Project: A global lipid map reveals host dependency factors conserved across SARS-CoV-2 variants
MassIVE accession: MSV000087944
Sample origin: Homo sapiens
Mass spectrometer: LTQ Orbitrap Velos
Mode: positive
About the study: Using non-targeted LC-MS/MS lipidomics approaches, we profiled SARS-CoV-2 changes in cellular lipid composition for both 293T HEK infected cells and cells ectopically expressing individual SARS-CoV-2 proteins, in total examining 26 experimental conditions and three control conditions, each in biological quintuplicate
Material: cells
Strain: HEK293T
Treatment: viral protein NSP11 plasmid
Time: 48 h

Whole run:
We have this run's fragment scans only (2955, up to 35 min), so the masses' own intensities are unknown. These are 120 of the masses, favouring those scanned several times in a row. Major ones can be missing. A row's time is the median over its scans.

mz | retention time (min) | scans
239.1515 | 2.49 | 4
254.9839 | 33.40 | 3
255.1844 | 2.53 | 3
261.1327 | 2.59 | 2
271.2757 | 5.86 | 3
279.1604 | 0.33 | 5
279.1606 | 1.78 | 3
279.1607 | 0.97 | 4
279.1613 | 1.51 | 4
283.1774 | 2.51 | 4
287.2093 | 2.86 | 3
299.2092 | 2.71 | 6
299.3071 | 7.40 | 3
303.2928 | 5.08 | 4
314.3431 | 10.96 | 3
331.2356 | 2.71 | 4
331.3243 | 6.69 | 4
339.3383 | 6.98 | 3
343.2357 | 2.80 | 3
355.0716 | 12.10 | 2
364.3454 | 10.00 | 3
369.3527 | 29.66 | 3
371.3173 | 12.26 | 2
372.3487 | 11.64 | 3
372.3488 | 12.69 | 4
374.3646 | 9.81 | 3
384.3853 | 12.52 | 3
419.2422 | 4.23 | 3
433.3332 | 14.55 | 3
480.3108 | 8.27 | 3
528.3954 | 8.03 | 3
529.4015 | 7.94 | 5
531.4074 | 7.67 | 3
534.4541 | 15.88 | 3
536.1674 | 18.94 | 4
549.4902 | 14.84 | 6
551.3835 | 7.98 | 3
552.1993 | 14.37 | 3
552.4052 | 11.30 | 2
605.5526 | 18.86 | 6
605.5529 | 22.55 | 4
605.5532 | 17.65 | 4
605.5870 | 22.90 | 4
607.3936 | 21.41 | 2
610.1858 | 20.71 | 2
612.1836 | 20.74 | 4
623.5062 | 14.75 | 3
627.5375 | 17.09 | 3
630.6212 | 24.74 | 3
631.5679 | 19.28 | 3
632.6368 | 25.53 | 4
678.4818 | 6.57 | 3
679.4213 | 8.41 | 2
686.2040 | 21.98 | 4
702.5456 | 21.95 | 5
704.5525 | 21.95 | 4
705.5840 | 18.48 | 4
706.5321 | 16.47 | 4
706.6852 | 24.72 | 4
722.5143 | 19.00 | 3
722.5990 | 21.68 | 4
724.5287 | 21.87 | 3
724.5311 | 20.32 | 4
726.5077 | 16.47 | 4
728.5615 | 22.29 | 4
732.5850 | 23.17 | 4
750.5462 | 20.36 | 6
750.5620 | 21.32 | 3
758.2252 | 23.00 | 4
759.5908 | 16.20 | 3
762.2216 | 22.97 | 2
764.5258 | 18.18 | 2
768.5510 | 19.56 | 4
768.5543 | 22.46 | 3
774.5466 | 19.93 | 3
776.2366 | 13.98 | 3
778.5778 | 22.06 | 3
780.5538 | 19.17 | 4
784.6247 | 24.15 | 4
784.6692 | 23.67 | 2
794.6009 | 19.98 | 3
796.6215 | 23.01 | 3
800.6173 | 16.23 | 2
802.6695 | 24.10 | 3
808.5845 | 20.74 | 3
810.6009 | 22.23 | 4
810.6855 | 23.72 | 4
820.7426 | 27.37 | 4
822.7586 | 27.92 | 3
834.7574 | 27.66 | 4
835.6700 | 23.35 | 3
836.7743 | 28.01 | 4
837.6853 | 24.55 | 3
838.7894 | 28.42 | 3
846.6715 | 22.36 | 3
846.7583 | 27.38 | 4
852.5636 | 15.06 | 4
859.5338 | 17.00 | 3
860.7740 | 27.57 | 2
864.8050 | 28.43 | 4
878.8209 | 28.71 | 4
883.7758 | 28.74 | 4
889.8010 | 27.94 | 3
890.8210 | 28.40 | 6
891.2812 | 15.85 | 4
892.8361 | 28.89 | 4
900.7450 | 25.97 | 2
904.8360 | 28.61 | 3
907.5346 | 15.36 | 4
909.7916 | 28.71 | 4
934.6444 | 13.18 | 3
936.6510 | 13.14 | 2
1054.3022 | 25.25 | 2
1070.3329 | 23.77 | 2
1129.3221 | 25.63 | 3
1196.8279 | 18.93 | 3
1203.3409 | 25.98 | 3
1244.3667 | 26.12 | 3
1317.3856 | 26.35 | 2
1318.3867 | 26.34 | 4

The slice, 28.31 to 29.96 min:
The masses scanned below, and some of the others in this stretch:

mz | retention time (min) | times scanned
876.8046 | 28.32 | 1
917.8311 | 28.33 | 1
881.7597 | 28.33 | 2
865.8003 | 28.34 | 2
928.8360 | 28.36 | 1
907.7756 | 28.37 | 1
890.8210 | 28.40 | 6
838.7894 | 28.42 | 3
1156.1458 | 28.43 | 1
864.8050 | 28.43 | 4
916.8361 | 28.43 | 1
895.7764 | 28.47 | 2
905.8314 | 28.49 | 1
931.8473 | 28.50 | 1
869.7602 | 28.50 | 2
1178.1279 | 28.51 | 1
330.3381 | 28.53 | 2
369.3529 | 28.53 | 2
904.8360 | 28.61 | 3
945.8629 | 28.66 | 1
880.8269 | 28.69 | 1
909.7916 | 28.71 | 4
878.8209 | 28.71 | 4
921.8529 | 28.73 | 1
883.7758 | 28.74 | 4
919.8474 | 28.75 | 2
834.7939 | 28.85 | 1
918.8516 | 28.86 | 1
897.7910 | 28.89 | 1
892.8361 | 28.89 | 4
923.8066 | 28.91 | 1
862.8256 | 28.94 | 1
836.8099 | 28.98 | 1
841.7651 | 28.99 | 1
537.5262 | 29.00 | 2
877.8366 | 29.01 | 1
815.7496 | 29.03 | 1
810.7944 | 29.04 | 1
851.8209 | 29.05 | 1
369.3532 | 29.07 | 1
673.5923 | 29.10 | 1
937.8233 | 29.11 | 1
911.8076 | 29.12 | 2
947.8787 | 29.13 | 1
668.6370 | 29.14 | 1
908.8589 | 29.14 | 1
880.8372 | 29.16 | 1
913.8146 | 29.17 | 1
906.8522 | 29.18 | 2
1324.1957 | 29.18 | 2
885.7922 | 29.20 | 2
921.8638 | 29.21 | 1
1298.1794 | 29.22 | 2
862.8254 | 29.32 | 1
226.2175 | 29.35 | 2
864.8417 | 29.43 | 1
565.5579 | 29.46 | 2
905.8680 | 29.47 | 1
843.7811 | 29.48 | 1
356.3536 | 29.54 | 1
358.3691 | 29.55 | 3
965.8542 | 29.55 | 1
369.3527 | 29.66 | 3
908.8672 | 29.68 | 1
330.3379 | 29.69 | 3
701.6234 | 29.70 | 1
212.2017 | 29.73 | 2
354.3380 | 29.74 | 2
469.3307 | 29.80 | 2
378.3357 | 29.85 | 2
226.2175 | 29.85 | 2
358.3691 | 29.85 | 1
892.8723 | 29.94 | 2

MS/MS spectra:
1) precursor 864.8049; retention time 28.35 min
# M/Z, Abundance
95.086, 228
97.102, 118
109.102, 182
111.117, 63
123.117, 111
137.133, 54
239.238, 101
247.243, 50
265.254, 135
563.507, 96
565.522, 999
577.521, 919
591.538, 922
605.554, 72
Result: Lipid: TG 51:1 (C54H102O6, [M+NH4]+). Sum composition; the individual chains are not resolved.
Annotated peaks: m/z 605.554 C39H73O4+; m/z 591.538 C38H71O4+; m/z 577.521 C37H69O4+; m/z 565.522 C36H69O4+; m/z 563.507 C36H67O4+; m/z 265.254 C18H33O+; m/z 247.243 C18H31+; m/z 239.238 C16H31O+; m/z 137.133 C10H17+; m/z 123.117 C9H15+; m/z 111.117 C8H15+; m/z 109.102 C8H13+; m/z 97.102 C7H13+; m/z 95.086 C7H11+

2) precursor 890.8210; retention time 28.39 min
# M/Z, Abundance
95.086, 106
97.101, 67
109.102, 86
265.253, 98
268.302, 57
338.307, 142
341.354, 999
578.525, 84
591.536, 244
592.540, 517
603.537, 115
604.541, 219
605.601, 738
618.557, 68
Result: Level 3: TG 53:2 | C56H104O6 | [M+NH4]+. Only the total of carbons and double bonds is known.
Annotated peaks: m/z 603.537 C39H71O4+; m/z 591.536 C38H71O4+; m/z 338.307 C21H40NO2+; m/z 268.302 C18H38N+; m/z 265.253 C18H33O+; m/z 109.102 C8H13+; m/z 97.101 C7H13+; m/z 95.086 C7H11+

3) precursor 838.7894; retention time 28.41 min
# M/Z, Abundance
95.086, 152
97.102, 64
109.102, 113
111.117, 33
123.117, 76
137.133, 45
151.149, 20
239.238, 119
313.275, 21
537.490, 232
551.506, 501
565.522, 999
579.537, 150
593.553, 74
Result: Level 3: TG 49:0 | C52H100O6 | [M+NH4]+. Sum composition; the individual chains are not resolved.
Annotated peaks: m/z 593.553 C38H73O4+; m/z 579.537 C37H71O4+; m/z 565.522 C36H69O4+; m/z 551.506 C35H67O4+; m/z 537.490 C34H65O4+; m/z 239.238 C16H31O+; m/z 137.133 C10H17+; m/z 123.117 C9H15+; m/z 109.102 C8H13+; m/z 97.102 C7H13+; m/z 95.086 C7H11+

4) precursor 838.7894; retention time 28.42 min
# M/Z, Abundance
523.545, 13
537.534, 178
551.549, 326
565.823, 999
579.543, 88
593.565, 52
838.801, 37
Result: Best ion formula, uncertain: C52H104NO6+. Much of the strong signal is not assigned to this ion.

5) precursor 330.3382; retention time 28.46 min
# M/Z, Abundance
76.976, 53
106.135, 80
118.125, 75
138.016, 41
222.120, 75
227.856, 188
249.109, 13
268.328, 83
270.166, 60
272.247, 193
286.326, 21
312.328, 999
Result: Composition C20H44NO2+; not identified further. Confidence 0.97.
Annotated peaks: m/z 312.328 C20H42NO+

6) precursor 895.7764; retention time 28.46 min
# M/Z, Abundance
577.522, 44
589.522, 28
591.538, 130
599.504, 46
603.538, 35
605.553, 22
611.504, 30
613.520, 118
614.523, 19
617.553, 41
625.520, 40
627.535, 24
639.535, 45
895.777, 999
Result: Elutes with scan 2, and together they fit one molecule, C56H104O6, as [M+NH4]+ there and [M+Na]+ here. The ion is then C56H104NaO6+.
Annotated peaks: m/z 895.777 C56H104NaO6+ (precursor); m/z 639.535 C40H72NaO4+; m/z 625.520 C39H70NaO4+; m/z 611.504 C38H68NaO4+; m/z 605.553 C39H73O4+; m/z 591.538 C38H71O4+; m/z 589.522 C38H69O4+; m/z 577.522 C37H69O4+

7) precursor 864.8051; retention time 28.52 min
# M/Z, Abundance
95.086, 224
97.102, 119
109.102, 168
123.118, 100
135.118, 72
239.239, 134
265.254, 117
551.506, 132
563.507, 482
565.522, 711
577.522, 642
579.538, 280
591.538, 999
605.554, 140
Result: triacylglycerol; TG 51:1; C54H102O6; [M+NH4]+.
Annotated peaks: m/z 605.554 C39H73O4+; m/z 591.538 C38H71O4+; m/z 579.538 C37H71O4+; m/z 577.522 C37H69O4+; m/z 565.522 C36H69O4+; m/z 563.507 C36H67O4+; m/z 551.506 C35H67O4+; m/z 265.254 C18H33O+; m/z 239.239 C16H31O+; m/z 135.118 C10H15+; m/z 123.118 C9H15+; m/z 109.102 C8H13+; m/z 97.102 C7H13+; m/z 95.086 C7H11+

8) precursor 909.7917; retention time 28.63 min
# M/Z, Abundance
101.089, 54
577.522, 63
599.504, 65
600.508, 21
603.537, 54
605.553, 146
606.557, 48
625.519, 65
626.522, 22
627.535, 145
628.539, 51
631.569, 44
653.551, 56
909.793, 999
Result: Ion C57H106NaO6+, likely [M+Na]+ of C57H106O6; structure open. Confidence 0.95. Class: Glycerolipids.
Annotated peaks: m/z 909.793 C57H106NaO6+ (precursor); m/z 653.551 C41H74NaO4+; m/z 625.519 C39H70NaO4+

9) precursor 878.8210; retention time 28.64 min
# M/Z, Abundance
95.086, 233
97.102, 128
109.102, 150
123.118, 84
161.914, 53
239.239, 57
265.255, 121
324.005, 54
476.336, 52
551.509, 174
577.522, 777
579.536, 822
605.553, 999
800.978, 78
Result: Lipid: TG 52:1 (C55H104O6, [M+NH4]+). Only the total of carbons and double bonds is known.
Annotated peaks: m/z 605.553 C39H73O4+; m/z 579.536 C37H71O4+; m/z 577.522 C37H69O4+; m/z 239.239 C16H31O+; m/z 123.118 C9H15+; m/z 109.102 C8H13+; m/z 97.102 C7H13+; m/z 95.086 C7H11+

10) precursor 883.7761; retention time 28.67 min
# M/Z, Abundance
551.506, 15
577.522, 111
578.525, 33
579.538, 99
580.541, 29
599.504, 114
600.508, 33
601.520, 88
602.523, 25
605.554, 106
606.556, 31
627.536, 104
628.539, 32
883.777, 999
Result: Appears at about the same time as scan 9, and together they fit one molecule, C55H104O6, as [M+NH4]+ there and [M+Na]+ here. That would make the ion C55H104NaO6+.
Annotated peaks: m/z 883.777 C55H104NaO6+ (precursor); m/z 627.536 C39H72NaO4+; m/z 605.554 C39H73O4+; m/z 599.504 C37H68NaO4+; m/z 579.538 C37H71O4+; m/z 577.522 C37H69O4+

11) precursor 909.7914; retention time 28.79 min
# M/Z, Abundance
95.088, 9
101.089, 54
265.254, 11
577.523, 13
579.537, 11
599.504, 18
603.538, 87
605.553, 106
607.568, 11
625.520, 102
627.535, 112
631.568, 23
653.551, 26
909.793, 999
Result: Ion C57H106NaO6+, likely [M+Na]+ of C57H106O6; structure open. Confidence 0.97. Class: Glycerolipids.
Annotated peaks: m/z 909.793 C57H106NaO6+ (precursor); m/z 653.551 C41H74NaO4+; m/z 625.520 C39H70NaO4+; m/z 603.538 C39H71O4+; m/z 577.523 C37H69O4+; m/z 265.254 C18H33O+

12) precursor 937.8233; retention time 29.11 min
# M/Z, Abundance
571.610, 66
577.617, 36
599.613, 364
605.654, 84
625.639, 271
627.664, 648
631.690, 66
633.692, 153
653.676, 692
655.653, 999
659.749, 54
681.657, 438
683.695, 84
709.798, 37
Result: Composition C59H110NaO6+; not identified further. This scan alone may not settle the call.

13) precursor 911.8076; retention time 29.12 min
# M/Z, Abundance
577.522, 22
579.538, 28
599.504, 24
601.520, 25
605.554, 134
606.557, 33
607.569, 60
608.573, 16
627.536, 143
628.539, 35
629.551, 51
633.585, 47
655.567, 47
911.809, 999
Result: Ion C57H108NaO6+, likely [M+Na]+ of C57H108O6; structure open. Confidence 0.87. Class: Glycerolipids.
Annotated peaks: m/z 911.809 C57H108NaO6+ (precursor); m/z 655.567 C41H76NaO4+; m/z 633.585 C41H77O4+; m/z 627.536 C39H72NaO4+; m/z 607.569 C39H75O4+; m/z 605.554 C39H73O4+; m/z 599.504 C37H68NaO4+; m/z 579.538 C37H71O4+; m/z 577.522 C37H69O4+

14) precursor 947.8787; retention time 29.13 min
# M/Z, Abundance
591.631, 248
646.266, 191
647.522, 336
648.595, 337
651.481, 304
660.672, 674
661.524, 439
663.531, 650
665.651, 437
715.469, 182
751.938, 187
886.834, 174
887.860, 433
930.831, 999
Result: Best ion formula, uncertain: C59H115N2O6+. This ion alone may not settle the call.

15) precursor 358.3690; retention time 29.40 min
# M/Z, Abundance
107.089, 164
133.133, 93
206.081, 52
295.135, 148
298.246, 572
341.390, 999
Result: Best ion formula, uncertain: C22H48NO2+.

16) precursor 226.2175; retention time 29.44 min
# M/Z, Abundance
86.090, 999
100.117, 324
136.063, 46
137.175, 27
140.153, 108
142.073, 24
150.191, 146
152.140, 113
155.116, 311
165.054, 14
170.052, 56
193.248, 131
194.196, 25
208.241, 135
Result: Best ion formula, uncertain: C14H28NO+. This scan alone may not settle the call. Much of the strong signal is not assigned to this ion.

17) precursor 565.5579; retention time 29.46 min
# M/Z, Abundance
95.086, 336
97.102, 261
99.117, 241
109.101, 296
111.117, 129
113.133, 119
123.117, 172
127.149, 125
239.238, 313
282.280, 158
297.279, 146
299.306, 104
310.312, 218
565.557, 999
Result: Candidate ion formulas, none certain: C37H73O3+ 0.69. Top candidate: [M+H]+ of C37H72O3. Under C37H73O3+: fragment formulas: 297.279 C19H37O2+, 239.238 C16H31O+, 127.149 C9H19+, 123.117 C9H15+, 113.133 C8H17+, 111.117 C8H15+, 109.101 C8H13+, 99.117 C7H15+, 97.102 C7H13+, 95.086 C7H11+. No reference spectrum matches.

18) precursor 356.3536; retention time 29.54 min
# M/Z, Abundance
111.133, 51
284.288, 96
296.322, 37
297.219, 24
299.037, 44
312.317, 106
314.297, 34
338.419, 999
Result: Composition C22H46NO2+; not identified further. Much of the strong signal is not assigned to this ion.

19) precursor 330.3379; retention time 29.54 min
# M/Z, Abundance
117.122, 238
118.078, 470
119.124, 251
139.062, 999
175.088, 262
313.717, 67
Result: Best ion formula, uncertain: C20H44NO2+.

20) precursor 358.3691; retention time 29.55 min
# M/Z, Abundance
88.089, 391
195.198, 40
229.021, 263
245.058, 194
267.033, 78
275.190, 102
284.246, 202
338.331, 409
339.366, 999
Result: Best ion formula, uncertain: C22H48NO2+.

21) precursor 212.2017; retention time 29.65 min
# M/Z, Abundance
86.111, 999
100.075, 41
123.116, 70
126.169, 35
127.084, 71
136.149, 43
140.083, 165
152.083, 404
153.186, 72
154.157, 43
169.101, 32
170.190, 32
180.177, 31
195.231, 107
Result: Best ion formula, uncertain: C13H26NO+. This scan alone may not settle the call. Much of the strong signal is not assigned to this ion.

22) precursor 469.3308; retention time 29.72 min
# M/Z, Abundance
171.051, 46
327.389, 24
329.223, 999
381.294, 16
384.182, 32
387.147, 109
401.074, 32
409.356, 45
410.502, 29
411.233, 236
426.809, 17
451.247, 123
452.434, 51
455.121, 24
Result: Best ion formula, uncertain: C28H46NaO4+. This scan alone may not settle the call. Much of the strong signal is not assigned to this ion.

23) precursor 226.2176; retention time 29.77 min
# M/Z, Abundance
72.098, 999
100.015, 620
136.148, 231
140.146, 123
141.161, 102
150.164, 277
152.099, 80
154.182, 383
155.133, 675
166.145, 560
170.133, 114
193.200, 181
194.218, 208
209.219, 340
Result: Best ion formula, uncertain: C14H28NO+. This scan alone may not settle the call. Much of the strong signal is not assigned to this ion.

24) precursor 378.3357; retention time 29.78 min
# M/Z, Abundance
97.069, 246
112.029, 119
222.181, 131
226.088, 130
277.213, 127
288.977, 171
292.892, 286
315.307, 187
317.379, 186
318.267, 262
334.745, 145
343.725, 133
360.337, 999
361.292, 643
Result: Best ion formula, uncertain: C22H45NNaO2+. This ion alone may not settle the call. Much of the strong signal is not assigned to this ion.

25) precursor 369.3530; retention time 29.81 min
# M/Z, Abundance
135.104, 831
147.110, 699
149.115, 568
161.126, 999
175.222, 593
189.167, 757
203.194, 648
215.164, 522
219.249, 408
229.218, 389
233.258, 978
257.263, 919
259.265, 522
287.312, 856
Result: Composition C27H45+; not identified further. This scan alone may not settle the call. Much of the strong signal is not assigned to this ion.

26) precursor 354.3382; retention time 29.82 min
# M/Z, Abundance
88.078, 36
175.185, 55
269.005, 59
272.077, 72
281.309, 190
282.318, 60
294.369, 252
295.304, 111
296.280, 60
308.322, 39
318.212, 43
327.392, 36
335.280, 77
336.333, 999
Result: Ion C22H44NO2+, likely [M+H]+ of C22H43NO2; structure open. Much of the strong signal is not assigned to this ion.

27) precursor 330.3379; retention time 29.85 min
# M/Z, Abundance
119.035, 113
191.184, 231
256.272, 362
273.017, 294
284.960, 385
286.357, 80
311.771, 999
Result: Best ion formula, uncertain: C20H44NO2+. Much of the strong signal is not assigned to this ion.

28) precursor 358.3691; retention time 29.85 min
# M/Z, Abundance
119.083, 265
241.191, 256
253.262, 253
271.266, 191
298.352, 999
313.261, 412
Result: Composition C22H48NO2+; not identified further. Much of the strong signal is not assigned to this ion.

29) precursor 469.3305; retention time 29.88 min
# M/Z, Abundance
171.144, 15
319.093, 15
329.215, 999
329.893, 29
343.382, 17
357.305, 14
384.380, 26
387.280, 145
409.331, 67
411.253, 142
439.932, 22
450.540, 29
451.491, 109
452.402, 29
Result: Best ion formula, uncertain: C28H46NaO4+. Much of the strong signal is not assigned to this ion.

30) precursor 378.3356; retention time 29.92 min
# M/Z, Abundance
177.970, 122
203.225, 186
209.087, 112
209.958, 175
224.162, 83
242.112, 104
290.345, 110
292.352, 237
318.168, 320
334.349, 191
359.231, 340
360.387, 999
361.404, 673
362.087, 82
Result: Composition C22H45NNaO2+; not identified further. This ion alone may not settle the call. Much of the strong signal is not assigned to this ion.

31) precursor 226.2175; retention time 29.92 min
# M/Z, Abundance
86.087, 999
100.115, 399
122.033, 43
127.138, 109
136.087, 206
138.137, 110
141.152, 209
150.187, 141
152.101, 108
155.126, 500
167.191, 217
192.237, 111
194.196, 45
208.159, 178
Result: Best ion formula, uncertain: C14H28NO+. This scan alone may not settle the call. Much of the strong signal is not assigned to this ion.

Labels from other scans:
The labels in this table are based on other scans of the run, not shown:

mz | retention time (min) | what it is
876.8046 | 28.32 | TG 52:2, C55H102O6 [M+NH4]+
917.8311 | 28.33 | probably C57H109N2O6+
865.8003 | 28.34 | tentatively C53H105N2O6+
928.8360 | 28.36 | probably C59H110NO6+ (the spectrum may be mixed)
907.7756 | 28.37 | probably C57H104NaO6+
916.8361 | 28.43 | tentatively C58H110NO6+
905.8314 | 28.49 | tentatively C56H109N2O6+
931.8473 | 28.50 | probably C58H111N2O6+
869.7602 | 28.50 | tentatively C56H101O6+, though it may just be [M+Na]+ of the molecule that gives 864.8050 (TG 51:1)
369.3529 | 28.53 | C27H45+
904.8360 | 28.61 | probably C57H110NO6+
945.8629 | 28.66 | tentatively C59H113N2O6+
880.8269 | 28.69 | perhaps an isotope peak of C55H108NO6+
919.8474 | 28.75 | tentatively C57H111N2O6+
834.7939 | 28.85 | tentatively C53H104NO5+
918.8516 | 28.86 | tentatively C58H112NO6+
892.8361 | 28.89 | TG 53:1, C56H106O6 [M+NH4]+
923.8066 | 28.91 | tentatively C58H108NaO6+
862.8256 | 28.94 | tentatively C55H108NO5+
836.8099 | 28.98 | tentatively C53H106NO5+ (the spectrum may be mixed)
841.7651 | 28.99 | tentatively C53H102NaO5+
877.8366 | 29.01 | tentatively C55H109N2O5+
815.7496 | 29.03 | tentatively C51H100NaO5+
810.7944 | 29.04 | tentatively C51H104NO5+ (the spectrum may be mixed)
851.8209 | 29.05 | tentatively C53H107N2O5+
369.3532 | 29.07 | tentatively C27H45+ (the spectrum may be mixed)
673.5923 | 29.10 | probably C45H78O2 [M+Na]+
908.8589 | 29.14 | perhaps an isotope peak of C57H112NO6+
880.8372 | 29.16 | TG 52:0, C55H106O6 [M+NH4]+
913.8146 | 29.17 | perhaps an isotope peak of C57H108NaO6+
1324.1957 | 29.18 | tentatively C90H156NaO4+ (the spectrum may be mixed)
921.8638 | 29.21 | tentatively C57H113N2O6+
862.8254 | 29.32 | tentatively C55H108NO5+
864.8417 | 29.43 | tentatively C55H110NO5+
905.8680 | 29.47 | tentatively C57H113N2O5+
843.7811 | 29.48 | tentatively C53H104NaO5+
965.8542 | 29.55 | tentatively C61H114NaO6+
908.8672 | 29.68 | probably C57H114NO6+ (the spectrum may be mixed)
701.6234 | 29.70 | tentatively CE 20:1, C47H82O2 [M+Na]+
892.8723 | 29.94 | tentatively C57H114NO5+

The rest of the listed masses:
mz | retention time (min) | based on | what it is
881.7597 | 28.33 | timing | probably [M+Na]+ of the molecule that gives 876.8046 (TG 52:2)
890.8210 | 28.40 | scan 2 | TG 53:2, C56H104O6 [M+NH4]+
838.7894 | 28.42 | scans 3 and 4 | TG 49:0, C52H100O6 [M+NH4]+
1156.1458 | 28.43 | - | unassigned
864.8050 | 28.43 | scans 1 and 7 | TG 51:1, C54H102O6 [M+NH4]+
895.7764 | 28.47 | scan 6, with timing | probably [M+Na]+ of the molecule that gives 890.8210 (TG 53:2)
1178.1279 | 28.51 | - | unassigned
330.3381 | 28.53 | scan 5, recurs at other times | C20H44NO2+ (perhaps background, or a peak's tail)
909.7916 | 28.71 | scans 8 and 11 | probably C57H106O6 [M+Na]+
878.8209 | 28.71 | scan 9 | TG 52:1, C55H104O6 [M+NH4]+
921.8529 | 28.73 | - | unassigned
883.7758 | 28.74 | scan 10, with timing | probably [M+Na]+ of the molecule that gives 878.8209 (TG 52:1)
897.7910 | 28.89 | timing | probably [M+Na]+ of the molecule that gives 892.8361 (TG 53:1)
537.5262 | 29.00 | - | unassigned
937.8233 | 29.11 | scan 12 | probably C59H110NaO6+
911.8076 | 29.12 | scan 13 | probably C57H108O6 [M+Na]+
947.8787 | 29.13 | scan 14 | tentatively C59H115N2O6+
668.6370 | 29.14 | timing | probably [M+NH4]+ of the molecule that gives 673.5923 (C45H78O2)
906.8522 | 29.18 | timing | probably [M+NH4]+ of the molecule that gives 911.8076 (C57H108O6)
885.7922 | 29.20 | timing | probably [M+Na]+ of the molecule that gives 880.8372 (TG 52:0)
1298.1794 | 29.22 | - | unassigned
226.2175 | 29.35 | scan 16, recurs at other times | tentatively C14H28NO+ (the spectrum may be mixed) (perhaps background, or a peak's tail)
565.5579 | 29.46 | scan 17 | unassigned
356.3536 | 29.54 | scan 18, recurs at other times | probably C22H46NO2+ (the spectrum may be mixed) (perhaps background, or a peak's tail)
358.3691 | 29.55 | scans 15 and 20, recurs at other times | tentatively C22H48NO2+ (perhaps background, or a peak's tail)
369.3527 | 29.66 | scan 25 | probably C27H45+ (the spectrum may be mixed)
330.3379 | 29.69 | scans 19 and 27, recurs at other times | tentatively C20H44NO2+ (perhaps background, or a peak's tail)
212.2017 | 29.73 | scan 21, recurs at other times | tentatively C13H26NO+ (the spectrum may be mixed) (perhaps background, or a peak's tail)
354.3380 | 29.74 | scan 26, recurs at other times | probably C22H43NO2 [M+H]+ (the spectrum may be mixed) (perhaps background, or a peak's tail)
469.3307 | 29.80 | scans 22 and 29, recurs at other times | tentatively C28H46NaO4+ (the spectrum may be mixed) (perhaps background, or a peak's tail)
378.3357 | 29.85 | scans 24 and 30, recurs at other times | tentatively C22H45NNaO2+ (the spectrum may be mixed) (perhaps background, or a peak's tail)
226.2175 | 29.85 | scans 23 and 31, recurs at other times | tentatively C14H28NO+ (the spectrum may be mixed) (perhaps background, or a peak's tail)
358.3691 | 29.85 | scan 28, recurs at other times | probably C22H48NO2+ (the spectrum may be mixed) (perhaps background, or a peak's tail)

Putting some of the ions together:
- At 28.32 min, 2 masses probably come from one molecule, TG 52:2 (C55H102O6): 876.8046 [M+NH4]+ and 881.7597 [M+Na]+.
- At 28.40 min, 2 masses probably come from one molecule, TG 53:2 (C56H104O6): 890.8210 [M+NH4]+ and 895.7764 [M+Na]+.
- At 28.71 min, 2 masses probably come from one molecule, TG 52:1 (C55H104O6): 878.8209 [M+NH4]+ and 883.7758 [M+Na]+.
- At 28.89 min, 2 masses probably come from one molecule, TG 53:1 (C56H106O6): 892.8361 [M+NH4]+ and 897.7910 [M+Na]+.
- At 29.10 min, 2 masses probably come from one molecule, C45H78O2: 673.5923 [M+Na]+ and 668.6370 [M+NH4]+.
- At 29.12 min, 2 masses probably come from one molecule, C57H108O6: 911.8076 [M+Na]+ and 906.8522 [M+NH4]+.
- At 29.16 min, 2 masses probably come from one molecule, TG 52:0 (C55H106O6): 880.8372 [M+NH4]+ and 885.7922 [M+Na]+.